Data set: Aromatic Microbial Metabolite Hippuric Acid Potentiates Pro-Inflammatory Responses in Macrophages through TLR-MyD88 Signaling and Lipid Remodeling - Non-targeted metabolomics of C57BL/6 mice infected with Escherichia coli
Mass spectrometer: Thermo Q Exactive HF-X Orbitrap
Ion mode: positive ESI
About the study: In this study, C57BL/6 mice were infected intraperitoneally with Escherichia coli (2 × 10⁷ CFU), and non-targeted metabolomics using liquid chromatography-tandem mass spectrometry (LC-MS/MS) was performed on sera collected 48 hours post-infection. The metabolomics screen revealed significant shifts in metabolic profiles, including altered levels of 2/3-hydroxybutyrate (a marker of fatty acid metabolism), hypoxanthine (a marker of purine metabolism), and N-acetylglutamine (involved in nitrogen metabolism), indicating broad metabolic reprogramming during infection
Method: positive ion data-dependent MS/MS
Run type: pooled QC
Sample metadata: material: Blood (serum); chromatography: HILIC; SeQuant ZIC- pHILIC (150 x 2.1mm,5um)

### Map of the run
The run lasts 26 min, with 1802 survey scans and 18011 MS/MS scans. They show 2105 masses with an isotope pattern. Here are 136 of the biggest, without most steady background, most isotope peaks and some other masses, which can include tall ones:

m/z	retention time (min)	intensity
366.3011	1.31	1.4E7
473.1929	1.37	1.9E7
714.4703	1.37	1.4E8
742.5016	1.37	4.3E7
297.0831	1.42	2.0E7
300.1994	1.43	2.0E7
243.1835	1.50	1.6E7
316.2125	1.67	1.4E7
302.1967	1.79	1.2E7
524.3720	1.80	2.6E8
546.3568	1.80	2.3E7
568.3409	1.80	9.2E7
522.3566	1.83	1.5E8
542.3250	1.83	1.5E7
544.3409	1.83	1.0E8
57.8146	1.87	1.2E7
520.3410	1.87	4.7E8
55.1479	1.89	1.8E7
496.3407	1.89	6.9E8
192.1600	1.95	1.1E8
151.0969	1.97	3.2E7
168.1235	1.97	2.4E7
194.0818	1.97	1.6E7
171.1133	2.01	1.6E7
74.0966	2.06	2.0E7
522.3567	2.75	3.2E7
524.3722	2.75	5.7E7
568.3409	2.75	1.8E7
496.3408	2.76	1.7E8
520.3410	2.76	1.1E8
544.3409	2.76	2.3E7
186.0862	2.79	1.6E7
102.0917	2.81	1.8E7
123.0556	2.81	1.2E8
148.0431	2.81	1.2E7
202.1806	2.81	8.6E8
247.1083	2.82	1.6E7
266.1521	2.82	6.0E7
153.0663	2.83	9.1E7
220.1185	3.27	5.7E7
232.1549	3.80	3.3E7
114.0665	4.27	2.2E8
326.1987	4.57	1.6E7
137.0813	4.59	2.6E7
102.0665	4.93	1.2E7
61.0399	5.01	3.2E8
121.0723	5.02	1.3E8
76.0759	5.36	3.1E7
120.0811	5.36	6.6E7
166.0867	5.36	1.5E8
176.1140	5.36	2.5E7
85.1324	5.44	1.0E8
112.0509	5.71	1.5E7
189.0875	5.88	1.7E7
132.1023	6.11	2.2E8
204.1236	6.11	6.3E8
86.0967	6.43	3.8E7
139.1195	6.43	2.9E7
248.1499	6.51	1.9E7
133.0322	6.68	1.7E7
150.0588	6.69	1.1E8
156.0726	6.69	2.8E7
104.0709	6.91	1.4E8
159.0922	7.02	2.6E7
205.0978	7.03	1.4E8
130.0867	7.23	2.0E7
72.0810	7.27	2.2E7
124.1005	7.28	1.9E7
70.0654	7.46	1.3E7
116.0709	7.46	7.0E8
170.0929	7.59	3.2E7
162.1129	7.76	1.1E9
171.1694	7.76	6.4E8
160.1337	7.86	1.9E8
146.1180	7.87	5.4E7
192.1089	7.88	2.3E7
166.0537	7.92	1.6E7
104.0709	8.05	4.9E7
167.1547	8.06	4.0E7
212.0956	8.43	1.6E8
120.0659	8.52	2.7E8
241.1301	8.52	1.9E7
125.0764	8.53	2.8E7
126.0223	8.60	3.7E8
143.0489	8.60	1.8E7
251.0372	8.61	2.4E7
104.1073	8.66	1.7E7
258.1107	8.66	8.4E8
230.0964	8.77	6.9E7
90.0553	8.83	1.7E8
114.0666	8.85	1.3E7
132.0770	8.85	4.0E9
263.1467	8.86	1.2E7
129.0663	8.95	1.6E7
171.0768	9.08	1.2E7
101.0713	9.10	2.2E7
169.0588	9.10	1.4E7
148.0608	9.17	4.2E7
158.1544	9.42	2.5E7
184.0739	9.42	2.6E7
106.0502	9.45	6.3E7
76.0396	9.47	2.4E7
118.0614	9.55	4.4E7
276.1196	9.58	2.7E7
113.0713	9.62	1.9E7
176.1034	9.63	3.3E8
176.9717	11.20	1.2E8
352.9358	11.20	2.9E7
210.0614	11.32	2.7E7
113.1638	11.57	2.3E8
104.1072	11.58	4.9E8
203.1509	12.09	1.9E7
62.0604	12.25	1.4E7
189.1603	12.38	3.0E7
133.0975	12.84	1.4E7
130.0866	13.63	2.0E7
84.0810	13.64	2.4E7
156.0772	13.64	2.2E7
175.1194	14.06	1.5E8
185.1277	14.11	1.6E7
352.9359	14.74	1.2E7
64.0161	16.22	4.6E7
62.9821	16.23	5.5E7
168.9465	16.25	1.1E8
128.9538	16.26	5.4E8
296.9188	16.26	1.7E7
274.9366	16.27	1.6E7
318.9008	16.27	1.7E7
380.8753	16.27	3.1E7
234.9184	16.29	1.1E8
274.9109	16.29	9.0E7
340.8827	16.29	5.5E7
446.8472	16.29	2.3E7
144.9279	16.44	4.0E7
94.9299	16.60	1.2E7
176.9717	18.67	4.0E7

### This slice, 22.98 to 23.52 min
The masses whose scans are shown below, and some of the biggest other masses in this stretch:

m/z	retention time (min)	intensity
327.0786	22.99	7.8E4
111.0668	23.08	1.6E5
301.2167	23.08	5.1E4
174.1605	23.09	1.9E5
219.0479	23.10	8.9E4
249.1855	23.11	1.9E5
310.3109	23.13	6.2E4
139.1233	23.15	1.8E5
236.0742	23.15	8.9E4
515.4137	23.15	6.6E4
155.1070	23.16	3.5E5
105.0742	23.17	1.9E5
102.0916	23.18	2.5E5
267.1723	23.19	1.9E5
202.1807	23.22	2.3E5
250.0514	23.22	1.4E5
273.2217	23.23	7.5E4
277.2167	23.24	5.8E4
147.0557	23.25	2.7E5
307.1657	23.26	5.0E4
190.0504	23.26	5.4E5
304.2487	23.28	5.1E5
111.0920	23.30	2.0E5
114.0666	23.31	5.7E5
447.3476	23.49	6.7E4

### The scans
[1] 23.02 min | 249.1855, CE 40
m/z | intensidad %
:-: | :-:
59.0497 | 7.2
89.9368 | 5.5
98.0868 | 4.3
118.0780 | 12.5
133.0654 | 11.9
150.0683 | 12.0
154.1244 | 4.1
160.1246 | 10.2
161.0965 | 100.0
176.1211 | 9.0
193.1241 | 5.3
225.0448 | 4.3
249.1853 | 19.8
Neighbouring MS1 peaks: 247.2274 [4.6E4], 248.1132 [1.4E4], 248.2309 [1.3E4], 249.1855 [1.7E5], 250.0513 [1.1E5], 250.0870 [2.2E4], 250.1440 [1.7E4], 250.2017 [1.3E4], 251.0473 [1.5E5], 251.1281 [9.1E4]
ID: Ion C16H25O2+, likely [M+H]+ of C16H24O2; structure open. Confidence 0.75.
Peaks: 249.1853 C16H25O2+ (precursor) | 161.0965 C11H13O+ | 160.1246 C12H16+• | 150.0683 C9H10O2+• | 133.0654 C9H9O+ | 118.0780 C9H10+• | 59.0497 C3H7O+

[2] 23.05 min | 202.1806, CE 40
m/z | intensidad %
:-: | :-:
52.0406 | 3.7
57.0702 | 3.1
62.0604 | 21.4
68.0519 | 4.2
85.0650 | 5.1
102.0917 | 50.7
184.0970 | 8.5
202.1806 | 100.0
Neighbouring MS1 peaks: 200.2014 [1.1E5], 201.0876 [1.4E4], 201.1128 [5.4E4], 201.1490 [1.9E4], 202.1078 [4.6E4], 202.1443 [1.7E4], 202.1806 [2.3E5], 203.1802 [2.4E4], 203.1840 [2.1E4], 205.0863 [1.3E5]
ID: Tentatively 4-Hydroxy-1-(2-hydroxyethyl)-2,2,6,6-tetramethylpiperidine, CC1(C)CC(O)CC(C)(C)N1CCO or a related isomer (C11H23NO2, [M+H]+). Confidence 0.52.
Peaks: 202.1806 C11H24NO2+ (precursor) | 102.0917 C5H12NO+ | 85.0650 C5H9O+ | 62.0604 C2H8NO+ | 57.0702 C4H9+
Structure candidates for C11H23NO2 [M+H]+, most likely first: 4-Hydroxy-1-(2-hydroxyethyl)-2,2,6,6-tetramethylpiperidine, CC1(C)CC(O)CC(C)(C)N1CCO, p=0.38 | 1-(2-hydroxyethyl)-2,2,5,6-tetramethylpiperidin-4-ol, CC1C(O)CC(C)(C)N(CCO)C1C, p=0.04 | 1-(2-hydroxyethyl)-2,2,5,5-tetramethylpiperidin-4-ol, CC1(C)CN(CCO)C(C)(C)CC1O, p=0.04 | something else, p=0.54

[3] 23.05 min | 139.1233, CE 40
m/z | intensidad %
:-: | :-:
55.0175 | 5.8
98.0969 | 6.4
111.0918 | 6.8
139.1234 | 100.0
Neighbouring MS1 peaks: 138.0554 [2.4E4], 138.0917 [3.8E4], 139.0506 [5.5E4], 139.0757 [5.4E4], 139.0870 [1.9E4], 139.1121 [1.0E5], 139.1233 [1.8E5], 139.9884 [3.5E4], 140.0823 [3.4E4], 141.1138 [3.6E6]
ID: Ion formula C8H15N2+; adduct and structure open. Confidence 0.98.
Peaks: 139.1234 C8H15N2+ (precursor) | 111.0918 C6H11N2+ | 98.0969 C6H12N+

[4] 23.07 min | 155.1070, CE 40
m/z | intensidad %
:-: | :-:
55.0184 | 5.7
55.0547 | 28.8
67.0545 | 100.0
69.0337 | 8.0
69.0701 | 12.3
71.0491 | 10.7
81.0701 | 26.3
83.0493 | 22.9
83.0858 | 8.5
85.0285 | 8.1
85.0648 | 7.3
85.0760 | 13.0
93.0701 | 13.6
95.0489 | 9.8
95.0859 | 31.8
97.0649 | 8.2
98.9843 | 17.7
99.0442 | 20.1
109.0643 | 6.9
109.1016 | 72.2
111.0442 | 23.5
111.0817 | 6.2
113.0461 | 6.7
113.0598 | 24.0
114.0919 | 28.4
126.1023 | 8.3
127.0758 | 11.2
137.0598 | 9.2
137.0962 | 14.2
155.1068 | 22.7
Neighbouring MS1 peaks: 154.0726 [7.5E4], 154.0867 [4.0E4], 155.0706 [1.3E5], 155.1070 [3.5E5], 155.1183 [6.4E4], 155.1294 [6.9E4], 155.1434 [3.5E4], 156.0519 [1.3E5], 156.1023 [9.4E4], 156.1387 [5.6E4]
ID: Ion C9H15O2+, likely [M+H]+ of C9H14O2; structure open. Confidence 0.79.
Peaks: 155.1068 C9H15O2+ (precursor) | 137.0962 C9H13O+ | 127.0758 C7H11O2+ | 113.0598 C6H9O2+ | 111.0817 C7H11O+ | 111.0442 C6H7O2+ | 109.1016 C8H13+ | 109.0643 C7H9O+ | 99.0442 C5H7O2+ | 97.0649 C6H9O+ | 95.0859 C7H11+ | 95.0489 C6H7O+ | 93.0701 C7H9+ | 85.0648 C5H9O+ | 85.0285 C4H5O2+ | 83.0858 C6H11+ | 83.0493 C5H7O+ | 81.0701 C6H9+ | 71.0491 C4H7O+ | 69.0701 C5H9+ | 69.0337 C4H5O+ | 67.0545 C5H7+ | 55.0547 C4H7+ | 55.0184 C3H3O+
Structure candidates for C9H14O2 [M+H]+, most likely first: 5-pent-1-enyloxolan-2-one, CCCC=CC1CCC(=O)O1, p=0.10 | something else, p=0.90

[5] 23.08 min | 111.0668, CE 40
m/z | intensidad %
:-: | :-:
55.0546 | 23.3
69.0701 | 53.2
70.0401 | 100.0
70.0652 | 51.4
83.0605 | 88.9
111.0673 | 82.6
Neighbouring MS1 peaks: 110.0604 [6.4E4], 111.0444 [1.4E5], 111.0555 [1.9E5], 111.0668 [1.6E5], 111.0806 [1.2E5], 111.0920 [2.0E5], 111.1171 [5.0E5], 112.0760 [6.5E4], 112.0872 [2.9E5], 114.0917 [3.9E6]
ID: Ion formula C4H7N4+; adduct and structure open. The spectrum may be mixed.

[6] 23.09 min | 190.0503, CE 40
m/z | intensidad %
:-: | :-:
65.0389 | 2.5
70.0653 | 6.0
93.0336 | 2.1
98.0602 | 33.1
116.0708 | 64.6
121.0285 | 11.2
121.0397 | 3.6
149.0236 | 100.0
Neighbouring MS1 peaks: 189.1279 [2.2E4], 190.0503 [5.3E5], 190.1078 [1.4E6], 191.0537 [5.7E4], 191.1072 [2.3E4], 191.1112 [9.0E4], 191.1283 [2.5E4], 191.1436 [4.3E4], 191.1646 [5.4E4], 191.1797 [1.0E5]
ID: Tentative composition C10H8NO3+. Confidence 0.86. The spectrum may be mixed.
Peaks: 149.0236 C8H5O3+ | 121.0285 C7H5O2+

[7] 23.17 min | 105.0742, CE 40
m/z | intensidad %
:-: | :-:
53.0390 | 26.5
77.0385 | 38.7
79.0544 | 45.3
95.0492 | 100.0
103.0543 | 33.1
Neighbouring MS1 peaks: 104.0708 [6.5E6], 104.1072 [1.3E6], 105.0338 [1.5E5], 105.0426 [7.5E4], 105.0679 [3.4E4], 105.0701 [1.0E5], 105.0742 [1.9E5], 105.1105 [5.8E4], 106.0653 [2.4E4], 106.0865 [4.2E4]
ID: Tentative composition C4H10NO2+. What was isolated is the M+1 isotope of that ion. The spectrum may be mixed.

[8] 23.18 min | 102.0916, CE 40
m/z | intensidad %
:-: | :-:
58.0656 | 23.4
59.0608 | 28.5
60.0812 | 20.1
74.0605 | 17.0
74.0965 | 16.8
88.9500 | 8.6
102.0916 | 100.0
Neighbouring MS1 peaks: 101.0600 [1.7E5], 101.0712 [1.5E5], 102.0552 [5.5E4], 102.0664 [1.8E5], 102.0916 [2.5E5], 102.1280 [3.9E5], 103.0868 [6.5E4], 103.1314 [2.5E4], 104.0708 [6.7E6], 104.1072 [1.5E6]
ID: Ion formula C5H12NO+; adduct and structure open. May be an in-source fragment. Confidence 1.00. The spectrum may be mixed.
Peaks: 102.0916 C5H12NO+ (precursor) | 74.0965 C4H12N+ | 74.0605 C3H8NO+ | 60.0812 C3H10N+ | 58.0656 C3H8N+

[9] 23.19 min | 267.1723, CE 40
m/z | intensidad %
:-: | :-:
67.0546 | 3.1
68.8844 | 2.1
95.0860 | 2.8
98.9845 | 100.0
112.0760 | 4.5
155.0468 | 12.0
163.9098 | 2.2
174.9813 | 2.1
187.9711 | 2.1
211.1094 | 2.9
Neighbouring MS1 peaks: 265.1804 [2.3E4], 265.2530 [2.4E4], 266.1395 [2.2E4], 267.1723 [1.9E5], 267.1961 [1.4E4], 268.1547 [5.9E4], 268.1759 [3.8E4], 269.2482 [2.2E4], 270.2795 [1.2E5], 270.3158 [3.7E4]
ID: Likely Tributyl phosphate, CCCCOP(=O)(OCCCC)OCCCC (C12H27O4P, [M+H]+). Confidence 0.90.
Peaks: 155.0468 C4H12O4P+ | 98.9845 H4O4P+
Structure candidates for C12H27O4P [M+H]+, most likely first: Tributyl phosphate, CCCCOP(=O)(OCCCC)OCCCC, p=0.90 | something else, p=0.10

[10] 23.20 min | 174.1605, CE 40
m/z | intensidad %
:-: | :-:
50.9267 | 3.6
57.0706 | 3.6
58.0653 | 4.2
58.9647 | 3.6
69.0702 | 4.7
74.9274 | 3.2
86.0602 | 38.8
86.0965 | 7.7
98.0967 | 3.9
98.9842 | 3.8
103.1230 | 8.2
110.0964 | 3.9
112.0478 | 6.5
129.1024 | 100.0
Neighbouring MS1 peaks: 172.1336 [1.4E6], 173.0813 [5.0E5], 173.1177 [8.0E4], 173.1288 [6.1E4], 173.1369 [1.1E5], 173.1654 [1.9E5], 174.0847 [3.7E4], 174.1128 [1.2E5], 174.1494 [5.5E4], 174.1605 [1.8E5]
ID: Ion formula C8H20N3O+; adduct and structure open. Confidence 1.00.
Peaks: 129.1024 C6H13N2O+ | 103.1230 C5H15N2+ | 86.0965 C5H12N+ | 86.0602 C4H8NO+ | 69.0702 C5H9+ | 58.0653 C3H8N+
Structure candidates for C8H19N3O [M+H]+, most likely first: 1-[3-(dimethylamino)propyl]-3-ethylurea, CCNC(=O)NCCCN(C)C, p=0.19 | something else, p=0.81

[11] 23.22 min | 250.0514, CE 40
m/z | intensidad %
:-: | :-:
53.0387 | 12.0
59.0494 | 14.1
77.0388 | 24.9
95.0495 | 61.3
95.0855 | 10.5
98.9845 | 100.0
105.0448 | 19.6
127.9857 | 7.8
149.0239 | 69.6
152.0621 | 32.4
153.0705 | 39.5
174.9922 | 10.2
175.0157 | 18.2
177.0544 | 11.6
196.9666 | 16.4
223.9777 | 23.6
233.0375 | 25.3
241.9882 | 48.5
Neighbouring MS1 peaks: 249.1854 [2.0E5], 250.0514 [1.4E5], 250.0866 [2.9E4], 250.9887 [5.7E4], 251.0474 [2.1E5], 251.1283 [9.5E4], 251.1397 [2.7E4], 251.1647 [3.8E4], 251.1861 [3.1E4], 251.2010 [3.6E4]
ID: Low-mass fragments fit 95.0495 C6H7O+, 59.0494 C3H7O+, 53.0387 C4H5+.

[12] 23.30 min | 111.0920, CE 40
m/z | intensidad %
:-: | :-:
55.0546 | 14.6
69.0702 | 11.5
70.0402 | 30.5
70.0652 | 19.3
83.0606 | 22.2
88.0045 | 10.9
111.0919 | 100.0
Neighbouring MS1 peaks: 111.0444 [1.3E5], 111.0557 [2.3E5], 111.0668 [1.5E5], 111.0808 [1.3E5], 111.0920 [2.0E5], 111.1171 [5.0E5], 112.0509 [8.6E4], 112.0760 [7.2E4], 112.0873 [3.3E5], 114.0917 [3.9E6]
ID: Ion formula C6H11N2+; adduct and structure open. Confidence 1.00. The spectrum may be mixed.
Peaks: 111.0919 C6H11N2+ (precursor) | 83.0606 C4H7N2+ | 70.0652 C4H8N+ | 69.0702 C5H9+ | 55.0546 C4H7+

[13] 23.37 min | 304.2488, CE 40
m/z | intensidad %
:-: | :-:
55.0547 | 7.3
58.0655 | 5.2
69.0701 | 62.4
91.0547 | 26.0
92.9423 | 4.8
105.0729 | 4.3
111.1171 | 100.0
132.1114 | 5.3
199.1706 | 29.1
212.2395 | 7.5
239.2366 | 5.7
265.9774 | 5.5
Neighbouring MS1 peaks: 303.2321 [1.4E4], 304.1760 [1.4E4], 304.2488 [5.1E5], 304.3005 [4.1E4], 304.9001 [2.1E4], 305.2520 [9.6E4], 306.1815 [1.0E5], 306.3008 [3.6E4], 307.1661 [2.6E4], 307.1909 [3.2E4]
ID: Likely 2,2,4-Trimethyl-1,3-pentadienol diisobutyrate, CC(C)C(=O)OCC(C)(C)C(OC(=O)C(C)C)C(C)C (C16H30O4, [M+NH4]+). Confidence 0.82.
Peaks: 199.1706 C12H23O2+ | 111.1171 C8H15+ | 91.0547 C7H7+ | 69.0701 C5H9+ | 55.0547 C4H7+
Structure candidates for C16H30O4 [M+NH4]+, most likely first: 2,2,4-Trimethyl-1,3-pentadienol diisobutyrate, CC(C)C(=O)OCC(C)(C)C(OC(=O)C(C)C)C(C)C, p=0.82 | something else, p=0.18

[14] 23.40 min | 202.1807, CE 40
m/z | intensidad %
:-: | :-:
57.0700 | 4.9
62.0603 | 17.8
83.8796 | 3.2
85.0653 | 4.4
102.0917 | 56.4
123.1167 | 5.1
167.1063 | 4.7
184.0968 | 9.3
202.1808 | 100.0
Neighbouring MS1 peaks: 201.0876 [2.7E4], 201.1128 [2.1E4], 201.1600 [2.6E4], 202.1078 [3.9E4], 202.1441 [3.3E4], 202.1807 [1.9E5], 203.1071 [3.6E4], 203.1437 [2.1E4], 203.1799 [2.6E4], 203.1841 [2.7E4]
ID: Tentatively 4-Hydroxy-1-(2-hydroxyethyl)-2,2,6,6-tetramethylpiperidine, CC1(C)CC(O)CC(C)(C)N1CCO or a related isomer (C11H23NO2, [M+H]+). Confidence 0.52.
Peaks: 202.1808 C11H24NO2+ (precursor) | 123.1167 C9H15+ | 102.0917 C5H12NO+ | 85.0653 C5H9O+ | 62.0603 C2H8NO+ | 57.0700 C4H9+
Structure candidates for C11H23NO2 [M+H]+, most likely first: 4-Hydroxy-1-(2-hydroxyethyl)-2,2,6,6-tetramethylpiperidine, CC1(C)CC(O)CC(C)(C)N1CCO, p=0.39 | 1-(2-hydroxyethyl)-2,2,5,6-tetramethylpiperidin-4-ol, CC1C(O)CC(C)(C)N(CCO)C1C, p=0.04 | 1-(2-hydroxyethyl)-2,2,5,5-tetramethylpiperidin-4-ol, CC1(C)CN(CCO)C(C)(C)CC1O, p=0.04 | something else, p=0.53

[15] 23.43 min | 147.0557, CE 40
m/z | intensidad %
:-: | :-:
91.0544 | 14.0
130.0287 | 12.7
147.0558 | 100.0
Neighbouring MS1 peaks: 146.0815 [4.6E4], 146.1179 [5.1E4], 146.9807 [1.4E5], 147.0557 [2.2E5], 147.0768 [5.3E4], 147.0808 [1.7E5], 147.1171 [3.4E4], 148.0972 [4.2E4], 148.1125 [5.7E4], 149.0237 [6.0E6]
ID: Ion C8H7N2O+, likely [M+H]+ of C8H6N2O; structure open. Confidence 0.84. The spectrum may be mixed.
Peaks: 147.0558 C8H7N2O+ (precursor) | 91.0544 C7H7+
Structure candidates, most likely first: phthalamide, NC(=O)c1ccccc1C(N)=O as [M+H-H2O]+, p=0.11 | 4-cyanobenzamide, N#Cc1ccc(C(N)=O)cc1 as [M+H]+, p=0.09 | 2-aminoindol-3-one, NC1=Nc2ccccc2C1=O as [M+H]+, p=0.08 | 3-imino-1-pyridin-3-ylprop-2-en-1-one, N=C=CC(=O)c1cccnc1 as [M+H]+, p=0.06 | 2-cyanobenzamide, N#Cc1ccccc1C(N)=O as [M+H]+, p=0.04 | something else, p=0.62

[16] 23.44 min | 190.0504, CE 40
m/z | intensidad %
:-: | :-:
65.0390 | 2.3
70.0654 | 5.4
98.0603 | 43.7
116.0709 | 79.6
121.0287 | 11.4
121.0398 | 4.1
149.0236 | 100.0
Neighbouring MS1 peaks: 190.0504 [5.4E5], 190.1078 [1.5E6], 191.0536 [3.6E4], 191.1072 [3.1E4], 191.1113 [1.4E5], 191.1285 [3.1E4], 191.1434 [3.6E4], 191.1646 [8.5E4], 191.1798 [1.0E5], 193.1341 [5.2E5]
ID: Tentative composition C10H8NO3+. The spectrum may be mixed.

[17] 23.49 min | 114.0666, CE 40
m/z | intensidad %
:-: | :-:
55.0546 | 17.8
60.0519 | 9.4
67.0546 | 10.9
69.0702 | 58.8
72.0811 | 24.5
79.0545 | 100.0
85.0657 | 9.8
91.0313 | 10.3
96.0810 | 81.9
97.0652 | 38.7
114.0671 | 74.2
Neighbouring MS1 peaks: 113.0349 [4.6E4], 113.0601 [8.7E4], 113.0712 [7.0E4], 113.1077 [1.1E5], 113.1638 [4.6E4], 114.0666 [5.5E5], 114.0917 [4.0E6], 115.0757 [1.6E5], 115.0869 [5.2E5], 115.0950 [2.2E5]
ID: Tentative composition C4H8N3O+. The spectrum may be mixed.

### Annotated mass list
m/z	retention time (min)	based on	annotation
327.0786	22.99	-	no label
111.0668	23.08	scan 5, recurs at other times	probably C4H7N4+ (the spectrum may be mixed) (perhaps background, or a peak's tail)
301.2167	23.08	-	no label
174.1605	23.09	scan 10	C8H20N3O+
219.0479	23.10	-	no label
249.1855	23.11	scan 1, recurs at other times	probably C16H24O2 [M+H]+ (perhaps background, or a peak's tail)
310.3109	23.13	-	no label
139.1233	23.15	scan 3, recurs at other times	C8H15N2+ (perhaps background, or a peak's tail)
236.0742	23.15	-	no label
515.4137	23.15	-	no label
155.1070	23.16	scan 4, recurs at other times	probably C9H14O2 [M+H]+ (perhaps background, or a peak's tail)
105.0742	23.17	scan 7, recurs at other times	perhaps an isotope peak of C4H10NO2+ (perhaps background, or a peak's tail)
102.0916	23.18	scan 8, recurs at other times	C5H12NO+ (the spectrum may be mixed) (perhaps background, or a peak's tail)
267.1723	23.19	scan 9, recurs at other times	likely Tributyl phosphate, C12H27O4P [M+H]+, usually a lab contaminant (perhaps background, or a peak's tail)
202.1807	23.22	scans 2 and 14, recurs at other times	tentatively 4-Hydroxy-1-(2-hydroxyethyl)-2,2,6,6-tetramethylpiperidine or an isomer, C11H23NO2 [M+H]+, usually a lab contaminant (perhaps background, or a peak's tail)
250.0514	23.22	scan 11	no label
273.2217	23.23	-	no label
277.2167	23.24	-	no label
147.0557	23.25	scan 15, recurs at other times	probably C8H6N2O [M+H]+ (the spectrum may be mixed) (perhaps background, or a peak's tail)
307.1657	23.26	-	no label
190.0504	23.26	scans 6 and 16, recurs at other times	tentatively C10H8NO3+ (the spectrum may be mixed) (perhaps background, or a peak's tail)
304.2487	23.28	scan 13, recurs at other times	likely 2,2,4-Trimethyl-1,3-pentadienol diisobutyrate, C16H30O4 [M+NH4]+, usually a lab contaminant (perhaps background, or a peak's tail)
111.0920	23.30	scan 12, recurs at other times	C6H11N2+ (the spectrum may be mixed) (perhaps background, or a peak's tail)
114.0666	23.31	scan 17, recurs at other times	tentatively C4H8N3O+ (the spectrum may be mixed) (perhaps background, or a peak's tail)
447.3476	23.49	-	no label